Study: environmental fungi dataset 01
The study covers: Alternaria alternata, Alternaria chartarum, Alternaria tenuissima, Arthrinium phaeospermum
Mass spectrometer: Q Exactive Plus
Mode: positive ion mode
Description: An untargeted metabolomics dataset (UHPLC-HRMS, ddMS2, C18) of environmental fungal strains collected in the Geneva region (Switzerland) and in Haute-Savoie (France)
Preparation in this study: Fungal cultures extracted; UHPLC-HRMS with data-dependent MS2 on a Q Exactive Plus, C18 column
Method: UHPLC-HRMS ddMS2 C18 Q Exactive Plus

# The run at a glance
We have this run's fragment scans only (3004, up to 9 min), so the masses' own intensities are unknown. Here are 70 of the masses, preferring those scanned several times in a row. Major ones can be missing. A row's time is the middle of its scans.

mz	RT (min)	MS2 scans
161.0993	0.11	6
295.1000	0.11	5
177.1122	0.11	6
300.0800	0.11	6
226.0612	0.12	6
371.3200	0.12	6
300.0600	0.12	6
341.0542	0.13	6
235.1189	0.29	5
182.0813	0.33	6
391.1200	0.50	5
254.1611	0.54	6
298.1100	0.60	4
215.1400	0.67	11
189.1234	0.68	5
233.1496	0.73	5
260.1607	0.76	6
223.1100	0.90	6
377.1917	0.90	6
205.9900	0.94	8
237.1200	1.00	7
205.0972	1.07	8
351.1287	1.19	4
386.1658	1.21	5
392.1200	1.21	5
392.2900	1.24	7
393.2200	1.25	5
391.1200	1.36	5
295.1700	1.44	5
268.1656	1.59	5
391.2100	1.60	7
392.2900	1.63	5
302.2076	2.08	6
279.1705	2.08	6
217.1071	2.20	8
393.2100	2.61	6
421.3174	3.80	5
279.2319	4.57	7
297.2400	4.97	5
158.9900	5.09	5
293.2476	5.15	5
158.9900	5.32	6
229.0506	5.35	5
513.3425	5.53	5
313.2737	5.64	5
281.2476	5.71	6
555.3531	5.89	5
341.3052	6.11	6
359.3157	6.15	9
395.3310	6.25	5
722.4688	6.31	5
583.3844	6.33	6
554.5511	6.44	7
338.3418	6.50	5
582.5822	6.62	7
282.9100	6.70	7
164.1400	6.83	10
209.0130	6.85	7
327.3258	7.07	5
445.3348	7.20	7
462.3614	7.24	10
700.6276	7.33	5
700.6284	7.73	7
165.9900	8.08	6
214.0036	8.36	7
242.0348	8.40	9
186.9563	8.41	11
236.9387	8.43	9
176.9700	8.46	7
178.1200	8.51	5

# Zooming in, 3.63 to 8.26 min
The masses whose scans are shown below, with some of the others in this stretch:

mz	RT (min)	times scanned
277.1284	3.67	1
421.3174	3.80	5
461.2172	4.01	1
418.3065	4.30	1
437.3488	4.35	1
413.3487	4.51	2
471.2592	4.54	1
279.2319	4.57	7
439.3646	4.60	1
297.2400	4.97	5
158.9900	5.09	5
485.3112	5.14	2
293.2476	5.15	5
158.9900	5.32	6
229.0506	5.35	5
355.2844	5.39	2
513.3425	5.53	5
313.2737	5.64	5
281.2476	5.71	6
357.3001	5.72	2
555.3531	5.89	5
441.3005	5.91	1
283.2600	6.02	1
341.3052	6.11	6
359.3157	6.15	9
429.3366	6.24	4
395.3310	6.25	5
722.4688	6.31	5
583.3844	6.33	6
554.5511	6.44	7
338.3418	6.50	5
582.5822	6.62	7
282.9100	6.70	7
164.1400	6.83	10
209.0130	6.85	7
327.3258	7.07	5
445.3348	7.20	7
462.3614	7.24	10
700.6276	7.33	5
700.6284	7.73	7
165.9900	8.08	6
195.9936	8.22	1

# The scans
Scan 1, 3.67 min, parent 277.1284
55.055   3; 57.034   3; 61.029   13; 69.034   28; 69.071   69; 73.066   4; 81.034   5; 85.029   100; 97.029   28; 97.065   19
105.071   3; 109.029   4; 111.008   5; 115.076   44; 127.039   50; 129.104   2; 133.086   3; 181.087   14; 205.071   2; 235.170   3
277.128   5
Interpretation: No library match. Formula: undetermined. Small ions: 127.039 C6H7O3+, 115.076 C6H11O2+, 97.065 C6H9O+, 97.029 C5H5O2+.

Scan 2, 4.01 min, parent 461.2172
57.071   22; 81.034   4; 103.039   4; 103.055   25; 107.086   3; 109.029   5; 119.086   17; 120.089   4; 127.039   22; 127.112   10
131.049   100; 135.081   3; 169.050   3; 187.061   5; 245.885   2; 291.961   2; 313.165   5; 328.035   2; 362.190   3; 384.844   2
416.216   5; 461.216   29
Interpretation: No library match. Formula: undetermined. Small ions: 127.112 C8H15O+, 127.039 C6H7O3+, 119.086 C9H11+, 109.029 C6H5O2+, 103.055 C8H7+.

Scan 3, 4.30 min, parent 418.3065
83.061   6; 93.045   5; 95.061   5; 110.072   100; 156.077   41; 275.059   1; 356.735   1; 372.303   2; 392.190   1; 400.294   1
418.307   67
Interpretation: Lipid *NC(Cc1ncc[nH]1)C(=O)O with * = one 18:2 acyl chain (C24H39N3O3, [M+H]+), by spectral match. Ambiguous: FA 18:2 amide of histidine fits too.
Annotated peaks:
  83.061 C4H7N2+
  93.045 C5H5N2+
  95.061 C5H7N2+
  110.072 C5H8N3+
  156.077 C6H10N3O2+
  418.307 precursor

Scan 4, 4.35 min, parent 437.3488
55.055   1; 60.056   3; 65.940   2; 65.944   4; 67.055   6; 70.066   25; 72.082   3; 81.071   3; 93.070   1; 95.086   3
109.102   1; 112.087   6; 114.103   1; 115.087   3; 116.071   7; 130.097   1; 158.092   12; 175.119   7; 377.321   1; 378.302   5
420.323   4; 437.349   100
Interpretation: C24H44N4O3, seen as [M+H]+: FA 18:2 amide of arginine.
Annotated peaks:
  55.055 C4H7+
  67.055 C5H7+
  70.066 C4H8N+
  72.082 C4H10N+
  81.071 C6H9+
  93.070 C7H9+
  95.086 C7H11+
  109.102 C8H13+
  112.087 C5H10N3+
  114.103 C5H12N3+
  115.087 C5H11N2O+
  116.071 C5H10NO2+
  130.097 C5H12N3O+
  158.092 C6H12N3O2+
  175.119 C6H15N4O2+
  378.302 C23H40NO3+ (loss of CH5N3)
  420.323 C24H42N3O3+ (loss of NH3)
  437.349 precursor

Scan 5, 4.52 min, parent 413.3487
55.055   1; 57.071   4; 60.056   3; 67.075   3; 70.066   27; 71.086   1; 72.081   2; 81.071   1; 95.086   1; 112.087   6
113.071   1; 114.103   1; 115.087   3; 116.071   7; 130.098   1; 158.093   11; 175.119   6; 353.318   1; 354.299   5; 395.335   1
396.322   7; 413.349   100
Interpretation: [M+H]+ of C16:0 N-Acyl Arginine (C22H44N4O3); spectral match. C(CCCC)CCCCCCCCCCC(=O)NC(CCCN=C(N)N)C(=O)O Chain isomers are possible.
Annotated peaks:
  57.071 C4H9+
  70.066 C4H8N+
  71.086 C5H11+
  72.081 C4H10N+
  81.071 C6H9+
  95.086 C7H11+
  112.087 C5H10N3+
  113.071 C5H9N2O+
  114.103 C5H12N3+
  115.087 C5H11N2O+
  116.071 C5H10NO2+
  130.098 C5H12N3O+
  158.093 C6H12N3O2+
  175.119 C6H15N4O2+
  353.318 C21H41N2O2+ (loss of CH4N2O)
  396.322 C22H42N3O3+ (loss of NH3)
  413.349 precursor

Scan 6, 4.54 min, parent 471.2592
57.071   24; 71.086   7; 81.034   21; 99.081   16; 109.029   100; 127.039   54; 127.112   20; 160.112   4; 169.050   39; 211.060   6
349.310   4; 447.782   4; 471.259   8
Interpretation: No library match. Formula: undetermined. Small ions: 169.050 C8H9O4+, 127.112 C8H15O+, 127.039 C6H7O3+, 109.029 C6H5O2+, 99.081 C6H11O+.

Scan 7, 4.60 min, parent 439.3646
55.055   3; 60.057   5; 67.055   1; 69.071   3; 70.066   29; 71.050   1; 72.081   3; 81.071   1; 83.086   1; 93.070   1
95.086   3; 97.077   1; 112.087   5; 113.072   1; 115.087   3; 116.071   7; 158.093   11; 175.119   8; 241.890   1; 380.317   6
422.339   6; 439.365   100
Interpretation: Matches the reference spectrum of FA 18:1 amide of arginine: C24H46N4O3, ion [M+H]+. Double-bond position and branching are not determined.
Annotated peaks:
  55.055 C4H7+
  67.055 C5H7+
  69.071 C5H9+
  70.066 C4H8N+
  71.050 C4H7O+
  72.081 C4H10N+
  81.071 C6H9+
  83.086 C6H11+
  93.070 C7H9+
  95.086 C7H11+
  97.077 C5H9N2+
  112.087 C5H10N3+
  113.072 C5H9N2O+
  115.087 C5H11N2O+
  116.071 C5H10NO2+
  158.093 C6H12N3O2+
  175.119 C6H15N4O2+
  380.317 C23H42NO3+ (loss of CH5N3)
  422.339 C24H44N3O3+ (loss of NH3)
  439.365 precursor

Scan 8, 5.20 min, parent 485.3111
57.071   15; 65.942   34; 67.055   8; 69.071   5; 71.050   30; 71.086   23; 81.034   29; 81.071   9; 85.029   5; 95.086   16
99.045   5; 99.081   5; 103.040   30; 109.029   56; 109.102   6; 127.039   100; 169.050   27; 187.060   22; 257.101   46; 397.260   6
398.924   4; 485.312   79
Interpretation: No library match. Formula: undetermined. Small ions: 169.050 C8H9O4+, 127.039 C6H7O3+, 109.102 C8H13+, 109.029 C6H5O2+, 103.040 C4H7O3+, 95.086 C7H11+, 81.071 C6H9+, 81.034 C5H5O+.

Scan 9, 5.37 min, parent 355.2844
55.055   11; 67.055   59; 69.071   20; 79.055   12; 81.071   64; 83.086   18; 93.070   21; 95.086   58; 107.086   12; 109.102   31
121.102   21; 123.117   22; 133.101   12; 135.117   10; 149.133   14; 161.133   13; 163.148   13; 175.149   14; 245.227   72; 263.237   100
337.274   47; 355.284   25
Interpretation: [M+H]+ of MG 18:2, C21H38O4; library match, given at the level the spectrum supports. Double-bond position and branching are not determined.
Annotated peaks:
  79.055 C6H7+
  81.071 C6H9+
  83.086 C6H11+
  93.070 C7H9+
  95.086 C7H11+
  107.086 C8H11+
  109.102 C8H13+
  121.102 C9H13+
  123.117 C9H15+
  133.101 C10H13+
  135.117 C10H15+
  149.133 C11H17+
  161.133 C12H17+
  163.148 C12H19+ (loss of C9H20O4)
  175.149 C13H19+
  245.227 C18H29+
  263.237 C18H31O+ (loss of C3H8O3)
  337.274 C21H37O3+ (loss of H2O)
  355.284 precursor

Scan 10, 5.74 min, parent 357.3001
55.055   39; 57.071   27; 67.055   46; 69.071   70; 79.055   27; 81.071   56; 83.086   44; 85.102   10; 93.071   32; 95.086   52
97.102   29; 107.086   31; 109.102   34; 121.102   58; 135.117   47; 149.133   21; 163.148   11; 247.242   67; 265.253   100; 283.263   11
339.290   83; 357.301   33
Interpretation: [M+H]+ of MG 18:1, C21H40O4; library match, given at the level the spectrum supports.
Annotated peaks:
  55.055 C4H7+
  57.071 C4H9+
  67.055 C5H7+
  69.071 C5H9+
  79.055 C6H7+
  81.071 C6H9+
  83.086 C6H11+
  85.102 C6H13+
  93.071 C7H9+
  95.086 C7H11+
  97.102 C7H13+
  107.086 C8H11+
  109.102 C8H13+
  121.102 C9H13+
  135.117 C10H15+
  149.133 C11H17+
  163.148 C12H19+
  247.242 C18H31+
  265.253 C18H33O+ (loss of C3H8O3)
  339.290 C21H39O3+ (loss of H2O)
  357.301 precursor

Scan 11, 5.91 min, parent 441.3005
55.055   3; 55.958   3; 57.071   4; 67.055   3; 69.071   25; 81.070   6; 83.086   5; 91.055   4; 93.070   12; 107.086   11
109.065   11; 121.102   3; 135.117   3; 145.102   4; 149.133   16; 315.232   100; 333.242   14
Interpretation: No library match. Formula: undetermined. Small ions: 149.133 C11H17+, 109.065 C7H9O+, 107.086 C8H11+, 93.070 C7H9+, 81.070 C6H9+.

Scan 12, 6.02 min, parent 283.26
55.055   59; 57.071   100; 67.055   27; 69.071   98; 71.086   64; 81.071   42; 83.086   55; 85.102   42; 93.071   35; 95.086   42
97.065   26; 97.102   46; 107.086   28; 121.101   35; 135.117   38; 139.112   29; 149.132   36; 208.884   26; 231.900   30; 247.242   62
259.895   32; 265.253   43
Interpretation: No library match. Formula: undetermined.

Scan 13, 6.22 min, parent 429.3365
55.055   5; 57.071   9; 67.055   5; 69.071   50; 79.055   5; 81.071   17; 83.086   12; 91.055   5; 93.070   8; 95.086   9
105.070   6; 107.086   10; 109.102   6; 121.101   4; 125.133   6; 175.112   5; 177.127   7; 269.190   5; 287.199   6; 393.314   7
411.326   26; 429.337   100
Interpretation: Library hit: Ergosterol peroxide; C28H44O3; [M+H]+; C123C=CC4(CC(O)CCC4(C)C1CCC1(C)C(C(C)C=CC(C)C(C)C)CCC12)OO3.
Annotated peaks:
  55.055 C4H7+
  57.071 C4H9+
  67.055 C5H7+
  69.071 C5H9+
  79.055 C6H7+
  81.071 C6H9+
  83.086 C6H11+
  91.055 C7H7+
  93.070 C7H9+
  95.086 C7H11+
  105.070 C8H9+
  107.086 C8H11+
  109.102 C8H13+
  121.101 C9H13+
  125.133 C9H17+
  175.112 C12H15O+
  269.190 C19H25O+ (loss of C9H20O2)
  411.326 C28H43O2+ (loss of H2O)
  429.337 precursor

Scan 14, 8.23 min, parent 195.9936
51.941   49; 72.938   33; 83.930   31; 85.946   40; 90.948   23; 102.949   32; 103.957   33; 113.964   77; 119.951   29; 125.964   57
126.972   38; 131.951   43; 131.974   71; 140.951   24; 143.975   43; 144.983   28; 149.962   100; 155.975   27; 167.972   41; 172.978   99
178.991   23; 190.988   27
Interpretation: Likely inorganic or metal-containing ion. Estimated probability 0.80.

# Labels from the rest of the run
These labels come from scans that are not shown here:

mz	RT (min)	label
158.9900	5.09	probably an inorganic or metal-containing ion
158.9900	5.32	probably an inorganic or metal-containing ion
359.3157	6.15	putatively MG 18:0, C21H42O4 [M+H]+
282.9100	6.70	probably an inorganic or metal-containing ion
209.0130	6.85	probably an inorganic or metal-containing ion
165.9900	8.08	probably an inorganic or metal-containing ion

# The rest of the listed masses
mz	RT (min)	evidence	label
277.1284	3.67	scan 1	no label
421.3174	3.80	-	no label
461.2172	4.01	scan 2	no label
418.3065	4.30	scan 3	probably C24H39N3O3 [M+H]+
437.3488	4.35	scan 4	putatively FA 18:2 amide of arginine, C24H44N4O3 [M+H]+
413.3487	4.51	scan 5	putatively C16:0 N-Acyl Arginine or an isomer, C22H44N4O3 [M+H]+
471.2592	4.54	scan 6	no label
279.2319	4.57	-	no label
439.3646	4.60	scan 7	putatively FA 18:1 amide of arginine, C24H46N4O3 [M+H]+
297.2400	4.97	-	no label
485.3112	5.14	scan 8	no label
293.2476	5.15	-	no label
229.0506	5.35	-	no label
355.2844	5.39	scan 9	putatively MG 18:2, C21H38O4 [M+H]+
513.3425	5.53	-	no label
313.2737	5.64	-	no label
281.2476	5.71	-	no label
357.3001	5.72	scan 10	putatively MG 18:1, C21H40O4 [M+H]+
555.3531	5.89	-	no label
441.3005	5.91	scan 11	no label
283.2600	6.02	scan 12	no label
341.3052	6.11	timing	probably [M+H-H2O]+ of the molecule that gives 359.3157 (putatively MG 18:0)
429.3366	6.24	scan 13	putatively Ergosterol peroxide, C28H44O3 [M+H]+
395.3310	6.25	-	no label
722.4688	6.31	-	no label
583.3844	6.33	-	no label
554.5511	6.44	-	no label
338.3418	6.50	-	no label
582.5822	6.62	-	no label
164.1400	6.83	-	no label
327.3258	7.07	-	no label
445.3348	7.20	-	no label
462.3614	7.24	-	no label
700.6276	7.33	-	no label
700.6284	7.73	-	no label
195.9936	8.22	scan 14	probably an inorganic or metal-containing ion

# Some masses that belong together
- At 6.15 min, 2 masses probably come from one molecule, putatively MG 18:0 (C21H42O4): 359.3157 [M+H]+ and 341.3052 [M+H-H2O]+.